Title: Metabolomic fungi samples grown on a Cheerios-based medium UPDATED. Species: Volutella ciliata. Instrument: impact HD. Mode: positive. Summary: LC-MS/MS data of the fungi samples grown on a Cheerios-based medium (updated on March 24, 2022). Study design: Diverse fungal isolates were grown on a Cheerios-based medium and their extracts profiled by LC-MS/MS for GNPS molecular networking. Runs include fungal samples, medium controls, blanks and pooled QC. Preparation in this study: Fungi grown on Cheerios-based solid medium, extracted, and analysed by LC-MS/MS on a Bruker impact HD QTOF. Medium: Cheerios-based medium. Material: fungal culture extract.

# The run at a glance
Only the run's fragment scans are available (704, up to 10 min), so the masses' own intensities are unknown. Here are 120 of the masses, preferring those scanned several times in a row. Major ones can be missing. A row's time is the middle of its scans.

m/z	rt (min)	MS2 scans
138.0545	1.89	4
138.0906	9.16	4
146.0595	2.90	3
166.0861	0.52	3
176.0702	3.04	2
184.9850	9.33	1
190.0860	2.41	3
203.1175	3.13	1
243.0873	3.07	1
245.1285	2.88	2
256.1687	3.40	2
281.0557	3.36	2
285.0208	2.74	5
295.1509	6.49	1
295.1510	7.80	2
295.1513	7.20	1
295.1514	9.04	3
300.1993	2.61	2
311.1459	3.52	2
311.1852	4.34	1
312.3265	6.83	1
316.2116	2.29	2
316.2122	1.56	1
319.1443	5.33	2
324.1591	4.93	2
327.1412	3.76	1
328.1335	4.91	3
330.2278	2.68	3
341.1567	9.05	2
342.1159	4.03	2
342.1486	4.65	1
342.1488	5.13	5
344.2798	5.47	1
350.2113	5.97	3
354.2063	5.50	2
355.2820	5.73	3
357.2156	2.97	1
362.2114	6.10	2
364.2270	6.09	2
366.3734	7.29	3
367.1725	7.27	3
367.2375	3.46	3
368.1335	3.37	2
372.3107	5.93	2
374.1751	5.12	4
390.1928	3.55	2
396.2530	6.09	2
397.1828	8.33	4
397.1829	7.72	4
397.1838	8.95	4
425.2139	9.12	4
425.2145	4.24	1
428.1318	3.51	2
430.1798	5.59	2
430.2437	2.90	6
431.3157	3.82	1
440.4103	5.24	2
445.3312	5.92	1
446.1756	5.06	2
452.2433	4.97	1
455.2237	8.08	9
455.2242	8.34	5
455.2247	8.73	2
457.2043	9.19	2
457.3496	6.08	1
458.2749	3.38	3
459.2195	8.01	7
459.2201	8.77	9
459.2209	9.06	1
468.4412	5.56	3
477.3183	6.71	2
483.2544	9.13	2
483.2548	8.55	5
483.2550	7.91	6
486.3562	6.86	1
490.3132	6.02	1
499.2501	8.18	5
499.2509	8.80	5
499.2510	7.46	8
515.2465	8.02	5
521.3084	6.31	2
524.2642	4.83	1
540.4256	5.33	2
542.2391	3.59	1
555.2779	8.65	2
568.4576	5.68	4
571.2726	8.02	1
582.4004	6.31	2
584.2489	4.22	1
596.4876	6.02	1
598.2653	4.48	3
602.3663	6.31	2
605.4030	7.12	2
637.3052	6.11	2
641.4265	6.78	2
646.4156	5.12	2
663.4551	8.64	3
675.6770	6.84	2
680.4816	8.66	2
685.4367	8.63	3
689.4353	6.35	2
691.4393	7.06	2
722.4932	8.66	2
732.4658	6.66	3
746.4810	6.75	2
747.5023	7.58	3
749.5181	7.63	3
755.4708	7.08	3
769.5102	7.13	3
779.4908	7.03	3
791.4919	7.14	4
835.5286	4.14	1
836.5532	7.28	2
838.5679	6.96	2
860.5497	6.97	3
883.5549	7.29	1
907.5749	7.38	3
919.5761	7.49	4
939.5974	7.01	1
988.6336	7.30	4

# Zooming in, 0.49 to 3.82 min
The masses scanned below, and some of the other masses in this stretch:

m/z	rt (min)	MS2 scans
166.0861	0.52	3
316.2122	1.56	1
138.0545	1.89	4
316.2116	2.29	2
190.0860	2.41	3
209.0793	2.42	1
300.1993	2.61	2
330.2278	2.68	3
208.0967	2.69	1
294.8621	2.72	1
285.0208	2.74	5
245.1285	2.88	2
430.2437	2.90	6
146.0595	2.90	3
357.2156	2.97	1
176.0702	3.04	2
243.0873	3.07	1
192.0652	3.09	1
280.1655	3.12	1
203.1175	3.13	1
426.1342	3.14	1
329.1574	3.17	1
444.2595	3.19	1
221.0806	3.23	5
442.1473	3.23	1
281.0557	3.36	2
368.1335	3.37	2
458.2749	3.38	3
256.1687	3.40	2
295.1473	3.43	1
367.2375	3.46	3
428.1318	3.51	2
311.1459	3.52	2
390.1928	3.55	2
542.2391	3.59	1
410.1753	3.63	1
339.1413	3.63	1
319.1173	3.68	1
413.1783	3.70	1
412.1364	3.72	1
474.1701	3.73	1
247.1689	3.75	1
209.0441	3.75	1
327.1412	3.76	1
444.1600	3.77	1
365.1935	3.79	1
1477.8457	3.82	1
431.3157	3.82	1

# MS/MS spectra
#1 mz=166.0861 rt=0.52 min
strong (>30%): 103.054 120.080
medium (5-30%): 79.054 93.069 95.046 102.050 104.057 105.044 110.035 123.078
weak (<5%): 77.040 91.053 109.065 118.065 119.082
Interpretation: C9H11NO2, seen as [M+H]+. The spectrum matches Phenylalanine, NC(Cc1ccccc1)C(=O)O (MSI level 2). Compound class: Organic acids and derivatives > Carboxylic acids and derivatives.
Fragment ions: m/z 120.080 C8H10N+ phenylalanine immonium; m/z 118.065 C8H8N+ loss of CH4O2; m/z 103.054 C8H7+ loss of CH5NO2; m/z 93.069 C7H9+ from *Cc1ccccc1; m/z 91.053 C7H7+ benzyl/tropylium; m/z 79.054 C6H7+ from *c1ccccc1

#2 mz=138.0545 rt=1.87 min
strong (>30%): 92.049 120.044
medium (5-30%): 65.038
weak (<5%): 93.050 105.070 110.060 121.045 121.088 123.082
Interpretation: C7H7NO2, seen as [M+H]+. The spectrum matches 2-Aminobenzoic acid, Nc1ccccc1C(=O)O (MSI level 2). The spectrum does not separate it from 2-Pyridylacetic acid (O=C(O)Cc1ccccn1). Class: Benzene and substituted derivatives.
Fragment ions: m/z 120.044 C7H6NO+ loss of H2O; m/z 92.049 C6H6N+ loss of CH2O2; m/z 65.038 C5H5+ loss of C2H3NO2

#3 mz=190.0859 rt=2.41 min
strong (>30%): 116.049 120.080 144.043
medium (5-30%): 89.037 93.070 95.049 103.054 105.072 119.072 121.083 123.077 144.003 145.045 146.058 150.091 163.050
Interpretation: Likely formula C11H11NO2 ([M+H]+, ion C11H12NO2+). (p = 0.86).
Fragment ions: m/z 146.058 C9H8NO+ loss of C2H4O; m/z 144.043 C9H6NO+ loss of C2H6O; m/z 120.080 C8H10N+ loss of C3H2O2; m/z 116.049 C8H6N+ loss of C3H6O2; m/z 103.054 C8H7+ loss of C3H5NO2; m/z 95.049 C6H7O+ loss of C5H5NO; m/z 93.070 C7H9+ loss of C4H3NO2

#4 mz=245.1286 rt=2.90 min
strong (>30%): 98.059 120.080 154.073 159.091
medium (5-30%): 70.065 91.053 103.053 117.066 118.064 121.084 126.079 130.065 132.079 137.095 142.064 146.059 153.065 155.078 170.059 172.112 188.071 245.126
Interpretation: The ion is C14H17N2O2+. (p = 1.00). Class: Carboxylic acids and derivatives.
Fragment ions: m/z 245.126 precursor; m/z 172.112 C12H14N+ loss of C2H3NO2; m/z 170.059 C11H8NO+ loss of C3H9NO; m/z 159.091 C10H11N2+ loss of C4H6O2; m/z 154.073 C7H10N2O2+•; m/z 153.065 C7H9N2O2+ loss of C7H8; m/z 146.059 C9H8NO+ loss of C5H9NO; m/z 142.064 C10H8N+; m/z 137.095 C9H13O+; m/z 132.079 C9H10N+; m/z 130.065 C9H8N+; m/z 120.080 C8H10N+; m/z 118.064 C8H8N+; m/z 117.066 C4H9N2O2+; m/z 103.053 C8H7+; m/z 98.059 C5H8NO+; m/z 70.065 C4H8N+

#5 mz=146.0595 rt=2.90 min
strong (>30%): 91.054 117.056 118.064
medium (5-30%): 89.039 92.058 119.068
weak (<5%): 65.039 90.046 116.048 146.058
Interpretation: The ion is C9H8NO+. (p = 1.00).
Fragment ions: m/z 118.064 C8H8N+ loss of CO; m/z 117.056 C8H7N+•; m/z 91.054 C7H7+ loss of C2HNO; m/z 89.039 C7H5+ loss of C2H3NO

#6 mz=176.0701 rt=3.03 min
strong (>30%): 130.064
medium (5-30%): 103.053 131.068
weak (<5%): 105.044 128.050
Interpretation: Likely Indole-3-acetic acid, O=C(O)Cc1c[nH]c2ccccc12 (C10H9NO2, [M+H]+). (p = 0.71). Class: Indoles and derivatives.
Fragment ions: m/z 130.064 C9H8N+ indolylmethyl (quinolinium); m/z 103.053 C8H7+ loss of C2H3NO2
Ranked candidates for C10H9NO2 [M+H]+: Indole-3-acetic acid, O=C(O)Cc1c[nH]c2ccccc12 (0.71); not listed (0.29)

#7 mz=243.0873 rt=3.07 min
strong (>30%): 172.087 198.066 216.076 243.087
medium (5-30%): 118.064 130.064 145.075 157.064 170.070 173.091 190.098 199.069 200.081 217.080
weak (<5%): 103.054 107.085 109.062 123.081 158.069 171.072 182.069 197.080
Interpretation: C12H10N4O2, seen as [M+H]+. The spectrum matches lumichrome, Cc1cc2nc3nc(O)nc(O)c3nc2cc1C (MSI level 2). Compound class: Organoheterocyclic compounds > Pteridines and derivatives.
Fragment ions: m/z 243.087 precursor; m/z 216.076 C11H10N3O2+ loss of HCN; m/z 200.081 C11H10N3O+ loss of HNCO; m/z 198.066 C11H8N3O+ loss of CH3NO; m/z 197.080 C11H9N4+ loss of CH2O2; m/z 172.087 C10H10N3+ loss of C2HNO2; m/z 170.070 C10H8N3+ loss of C2H3NO2; m/z 145.075 C9H9N2+ loss of C3H2N2O2; m/z 130.064 C9H8N+; m/z 118.064 C8H8N+; m/z 103.054 C8H7+

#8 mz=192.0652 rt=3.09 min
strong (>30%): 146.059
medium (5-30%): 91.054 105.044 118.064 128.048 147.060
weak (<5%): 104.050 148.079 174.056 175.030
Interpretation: Likely formula C10H9NO3 ([M+H]+, ion C10H10NO3+). This scan alone may not settle the call. (p = 0.84).
Fragment ions: m/z 146.059 C9H8NO+ loss of CH2O2; m/z 118.064 C8H8N+ loss of C2H2O3; m/z 91.054 C7H7+

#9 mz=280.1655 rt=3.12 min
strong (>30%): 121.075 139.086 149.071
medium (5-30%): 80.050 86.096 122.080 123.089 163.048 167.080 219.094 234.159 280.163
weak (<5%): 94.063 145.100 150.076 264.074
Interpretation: Likely formula C14H21N3O3 ([M+H]+, ion C14H22N3O3+). (p = 0.98). Class: Carboxylic acids and derivatives.
Fragment ions: m/z 280.163 precursor; m/z 234.159 C13H20N3O+ loss of CH2O2; m/z 167.080 C8H11N2O2+; m/z 149.071 C8H9N2O+; m/z 139.086 C7H11N2O+; m/z 121.075 C7H9N2+; m/z 86.096 C5H12N+; m/z 80.050 C5H6N+
Ranked candidates for C14H21N3O3 [M+H]+: Cc1nc(C)c(C(=O)NC(CC(C)C)C(=O)O)nc1C (0.06); CCC(C)C(NC(=O)c1nc(C)c(C)nc1C)C(=O)O (0.04); not listed (0.90)

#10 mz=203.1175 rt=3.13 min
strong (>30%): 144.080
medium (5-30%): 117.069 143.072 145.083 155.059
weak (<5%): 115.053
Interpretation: [M+H]+, C12H14N2O, CC(=O)NCCc1c[nH]c2ccccc12, N-Acetyltryptamine [level 2]. Class: Organoheterocyclic compounds / Indoles and derivatives.
Fragment ions: m/z 155.059 C10H7N2+; m/z 144.080 C10H10N+ from *CCc1c[nH]c2ccccc12; m/z 143.072 C10H9N+•; m/z 117.069 C9H9+ loss of C3H6N2O; m/z 115.053 C9H7+ loss of C3H8N2O

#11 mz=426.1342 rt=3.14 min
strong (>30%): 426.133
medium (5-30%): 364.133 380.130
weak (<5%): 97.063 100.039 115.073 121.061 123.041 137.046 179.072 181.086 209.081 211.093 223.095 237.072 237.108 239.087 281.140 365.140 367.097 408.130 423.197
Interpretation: Small ions: 100.039 C4H6NO2+.

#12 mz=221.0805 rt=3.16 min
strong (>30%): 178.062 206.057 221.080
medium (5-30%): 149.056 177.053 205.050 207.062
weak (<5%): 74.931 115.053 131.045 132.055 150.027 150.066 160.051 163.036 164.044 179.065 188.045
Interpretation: [M+H]+ of C12H12O4; probably Eugenitin, COc1cc2oc(C)cc(=O)c2c(O)c1C or a near isomer. (p = 0.78). Class: Benzopyrans.
Fragment ions: m/z 221.080 precursor; m/z 206.057 C11H10O4+•; m/z 205.050 C11H9O4+ loss of CH4; m/z 178.062 C10H10O3+•; m/z 177.053 C10H9O3+ loss of C2H4O
Ranked candidates for C12H12O4 [M+H]+: Eugenitin, COc1cc2oc(C)cc(=O)c2c(O)c1C (0.37); 2,6-dimethyl-5-methoxyl-7-hydroxylchromone, COc1c(C)c(O)cc2oc(C)cc(=O)c12 (0.06); Isoeugenitin, COc1cc(O)c2c(=O)cc(C)oc2c1C (0.04); not listed (0.53)

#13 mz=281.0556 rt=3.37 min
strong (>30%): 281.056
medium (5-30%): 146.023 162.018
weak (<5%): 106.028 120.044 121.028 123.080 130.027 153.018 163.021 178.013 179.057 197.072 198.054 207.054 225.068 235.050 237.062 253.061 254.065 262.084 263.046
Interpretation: Likely formula C15H8N2O4 ([M+H]+, ion C15H9N2O4+). (p = 0.94). Class: Diazanaphthalenes.
Fragment ions: m/z 281.056 precursor; m/z 253.061 C14H9N2O3+ loss of CO; m/z 207.054 C13H7N2O+ loss of C2H2O3; m/z 198.054 C12H8NO2+ loss of C3HNO2; m/z 153.018 C7H5O4+
Ranked candidates for C15H8N2O4 [M+H]+: 2,3-dihydroxyindolo[2,1-b]quinazoline-6,12-dione, O=C1c2ccccc2-n2c1nc1cc(O)c(O)cc1c2=O (0.07); O=C1c2c(ccc(O)c2O)-n2c1nc1ccccc1c2=O (in silico) (0.04); O=C1c2cc(O)c(O)cc2-n2c1nc1ccccc1c2=O (in silico) (0.03); not listed (0.86)

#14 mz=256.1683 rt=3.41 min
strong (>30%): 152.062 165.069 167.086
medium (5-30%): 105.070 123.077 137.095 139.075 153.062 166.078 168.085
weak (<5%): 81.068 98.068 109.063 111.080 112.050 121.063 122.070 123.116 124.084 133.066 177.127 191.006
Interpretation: Best ion formula, uncertain: C17H22NO+. This scan alone may not settle the call. (p = 0.80).
Fragment ions: m/z 167.086 C13H11+ loss of C4H11NO; m/z 152.062 C12H8+•; m/z 137.095 C9H13O+; m/z 121.063 C8H9O+; m/z 105.070 C8H9+

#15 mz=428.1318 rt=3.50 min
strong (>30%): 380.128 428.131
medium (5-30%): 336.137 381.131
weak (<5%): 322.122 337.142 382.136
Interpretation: Precursor loses CH4S to 380.128. Ranked ion formulas (unconfirmed): C26H22NO3S+, score 0.21.

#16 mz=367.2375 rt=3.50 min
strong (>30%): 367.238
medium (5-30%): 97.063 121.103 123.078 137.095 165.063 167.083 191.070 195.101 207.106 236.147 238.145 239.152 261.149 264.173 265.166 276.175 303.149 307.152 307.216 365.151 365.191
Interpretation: Tentatively Fumigaclavine C, C=CC(C)(C)c1[nH]c2cccc3c2c1CC1C3C(OC(C)=O)C(C)CN1C (C23H30N2O2, [M+H]+).

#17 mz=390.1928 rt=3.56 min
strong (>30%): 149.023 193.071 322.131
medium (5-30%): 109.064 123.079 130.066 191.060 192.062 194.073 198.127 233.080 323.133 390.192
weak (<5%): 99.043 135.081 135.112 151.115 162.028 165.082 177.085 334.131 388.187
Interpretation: Likely Roquefortine C, C=CC(C)(C)C12CC3C(O)=NC(=Cc4cnc[nH]4)C(=O)N3C1Nc1ccccc12 (C22H23N5O2, [M+H]+). (p = 0.84). Class: Indoles and derivatives.
Fragment ions: m/z 233.080 C14H9N4+; m/z 198.127 C14H16N+; m/z 193.071 C8H9N4O2+; m/z 191.060 C13H7N2+; m/z 109.064 C7H9O+
Ranked candidates for C22H23N5O2 [M+H]+: Roquefortine C, C=CC(C)(C)C12CC3C(O)=NC(=Cc4cnc[nH]4)C(=O)N3C1Nc1ccccc12 (0.84); not listed (0.16)

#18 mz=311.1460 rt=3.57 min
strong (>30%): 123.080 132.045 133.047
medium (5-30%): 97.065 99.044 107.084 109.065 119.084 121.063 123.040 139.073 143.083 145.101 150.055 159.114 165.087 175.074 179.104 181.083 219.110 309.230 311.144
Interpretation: Small ions: 145.101 C11H13+, 109.065 C7H9O+, 99.044 C5H7O2+, 97.065 C6H9O+.

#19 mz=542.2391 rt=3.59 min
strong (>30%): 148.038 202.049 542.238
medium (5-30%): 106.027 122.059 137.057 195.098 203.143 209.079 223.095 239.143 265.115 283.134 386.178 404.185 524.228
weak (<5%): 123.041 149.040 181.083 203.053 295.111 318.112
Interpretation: Formula C29H35NO9, ion [M+H]+. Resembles 7-deacetylpyripyropene A (CC(=O)OCC1(C)C(OC(C)=O)CCC2(C)C1CC(O)C1(C)Oc3cc(-c4cccnc4)oc(=O)c3C(O)C21) but not peak for peak; possibly an isomer. Class: Lipids and lipid-like molecules / Steroids and steroid derivatives.
Fragment ions: m/z 542.238 precursor; m/z 524.228 C29H34NO8+ loss of H2O; m/z 404.185 C25H26NO4+; m/z 386.178 C18H28NO8+; m/z 318.112 C20H16NO3+; m/z 283.134 C21H17N+•; m/z 239.143 C17H19O+; m/z 203.143 C14H19O+; m/z 202.049 C11H8NO3+; m/z 148.038 C8H6NO2+; m/z 122.059 C7H8NO+

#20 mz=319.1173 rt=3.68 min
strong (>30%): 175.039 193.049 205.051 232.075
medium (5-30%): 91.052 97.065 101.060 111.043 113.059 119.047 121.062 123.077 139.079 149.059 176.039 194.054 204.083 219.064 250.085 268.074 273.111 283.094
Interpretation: Likely formula C17H18O6 ([M+H]+, ion C17H19O6+). (p = 0.72).
Fragment ions: m/z 283.094 C17H15O4+ loss of 2 H2O; m/z 273.111 C16H17O4+ loss of CH2O2; m/z 219.064 C12H11O4+; m/z 193.049 C10H9O4+; m/z 175.039 C10H7O3+; m/z 149.059 C9H9O2+; m/z 113.059 C6H9O2+; m/z 111.043 C6H7O2+; m/z 101.060 C5H9O2+; m/z 97.065 C6H9O+
Ranked candidates for C17H18O6 [M+H]+: CC(=CCc1c(O)c2c(c(C)c1C=O)COC2=O)CCC(=O)O (0.10); not listed (0.90)

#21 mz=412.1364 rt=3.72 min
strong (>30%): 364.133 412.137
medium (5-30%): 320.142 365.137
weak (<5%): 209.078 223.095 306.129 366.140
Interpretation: Precursor loses CH4S to 364.133. Ranked ion formulas (unconfirmed): C18H26N3O4S2+, score 0.16.

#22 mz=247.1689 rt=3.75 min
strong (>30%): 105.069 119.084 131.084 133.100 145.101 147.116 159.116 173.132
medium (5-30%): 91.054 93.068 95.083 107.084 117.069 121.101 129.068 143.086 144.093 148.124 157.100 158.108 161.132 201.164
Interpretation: The ion is C16H23O2+. (p = 1.00).
Fragment ions: m/z 201.164 C15H21+ loss of CH2O2; m/z 173.132 C13H17+ loss of C3H6O2; m/z 161.132 C12H17+ loss of C4H6O2; m/z 159.116 C12H15+ loss of C4H8O2; m/z 158.108 C12H14+•; m/z 157.100 C12H13+ loss of C4H10O2; m/z 148.124 C11H16+•; m/z 147.116 C11H15+; m/z 145.101 C11H13+; m/z 144.093 C11H12+•; m/z 133.100 C10H13+; m/z 131.084 C10H11+; m/z 121.101 C9H13+; m/z 119.084 C9H11+; m/z 117.069 C9H9+; m/z 107.084 C8H11+; m/z 105.069 C8H9+; m/z 91.054 C7H7+

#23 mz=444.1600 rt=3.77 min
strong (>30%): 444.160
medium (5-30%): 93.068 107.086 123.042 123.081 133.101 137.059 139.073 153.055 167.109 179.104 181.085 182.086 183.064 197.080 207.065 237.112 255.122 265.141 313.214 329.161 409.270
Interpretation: Small ions: 153.055 C8H9O3+, 133.101 C10H13+.

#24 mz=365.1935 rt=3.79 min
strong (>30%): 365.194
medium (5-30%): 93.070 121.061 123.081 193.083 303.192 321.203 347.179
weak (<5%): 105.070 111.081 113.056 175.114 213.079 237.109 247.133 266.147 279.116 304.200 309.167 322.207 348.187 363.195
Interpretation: The ion is C18H30NaO6+. (p = 0.91).
Fragment ions: m/z 365.194 precursor; m/z 321.203 C17H30NaO4+ loss of CO2; m/z 303.192 C17H28NaO3+ loss of CH2O3; m/z 237.109 C11H18NaO4+; m/z 193.083 C9H14NaO3+; m/z 121.061 C6H10NaO+; m/z 113.056 C4H10NaO2+; m/z 111.081 C7H11O+; m/z 105.070 C8H9+; m/z 93.070 C7H9+

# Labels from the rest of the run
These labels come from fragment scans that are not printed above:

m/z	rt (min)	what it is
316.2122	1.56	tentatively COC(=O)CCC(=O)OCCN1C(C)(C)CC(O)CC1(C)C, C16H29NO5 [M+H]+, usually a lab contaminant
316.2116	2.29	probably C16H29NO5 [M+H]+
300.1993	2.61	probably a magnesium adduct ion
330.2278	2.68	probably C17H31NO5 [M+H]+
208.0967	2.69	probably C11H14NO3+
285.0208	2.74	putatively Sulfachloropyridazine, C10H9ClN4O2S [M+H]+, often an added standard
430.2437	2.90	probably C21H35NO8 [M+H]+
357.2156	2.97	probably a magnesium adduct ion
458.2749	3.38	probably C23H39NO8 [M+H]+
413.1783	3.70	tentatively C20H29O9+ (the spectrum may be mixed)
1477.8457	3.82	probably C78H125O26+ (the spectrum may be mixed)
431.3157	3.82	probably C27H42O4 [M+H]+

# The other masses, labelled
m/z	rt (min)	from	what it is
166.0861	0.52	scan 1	putatively Phenylalanine, C9H11NO2 [M+H]+
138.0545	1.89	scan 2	putatively 2-Aminobenzoic acid or an isomer, C7H7NO2 [M+H]+
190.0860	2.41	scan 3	probably C11H11NO2 [M+H]+
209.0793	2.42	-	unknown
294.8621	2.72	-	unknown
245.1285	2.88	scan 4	C14H17N2O2+
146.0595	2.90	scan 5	C9H8NO+
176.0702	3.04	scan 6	likely Indole-3-acetic acid, C10H9NO2 [M+H]+
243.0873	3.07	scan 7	putatively lumichrome, C12H10N4O2 [M+H]+
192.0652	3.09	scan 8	probably C10H9NO3 [M+H]+
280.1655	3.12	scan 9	probably C14H21N3O3 [M+H]+
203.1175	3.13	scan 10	putatively N-Acetyltryptamine, C12H14N2O [M+H]+
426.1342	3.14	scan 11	unknown
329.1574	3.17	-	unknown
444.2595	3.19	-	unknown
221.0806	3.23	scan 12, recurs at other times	likely Eugenitin or an isomer, C12H12O4 [M+H]+ (perhaps background, or a peak's tail)
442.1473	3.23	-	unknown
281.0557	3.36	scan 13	probably C15H8N2O4 [M+H]+
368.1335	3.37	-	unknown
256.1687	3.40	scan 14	tentatively C17H22NO+
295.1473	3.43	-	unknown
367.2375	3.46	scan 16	tentatively Fumigaclavine C, C23H30N2O2 [M+H]+
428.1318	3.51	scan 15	unknown
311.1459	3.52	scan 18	unknown
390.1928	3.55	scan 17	likely Roquefortine C, C22H23N5O2 [M+H]+
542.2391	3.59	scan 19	tentatively 7-deacetylpyripyropene A or an isomer, C29H35NO9 [M+H]+
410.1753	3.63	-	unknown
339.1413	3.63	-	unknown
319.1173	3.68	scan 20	probably C17H18O6 [M+H]+
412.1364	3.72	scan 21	unknown
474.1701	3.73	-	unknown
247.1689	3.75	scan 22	C16H23O2+
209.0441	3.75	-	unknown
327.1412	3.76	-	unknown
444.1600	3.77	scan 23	unknown
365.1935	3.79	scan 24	C18H30NaO6+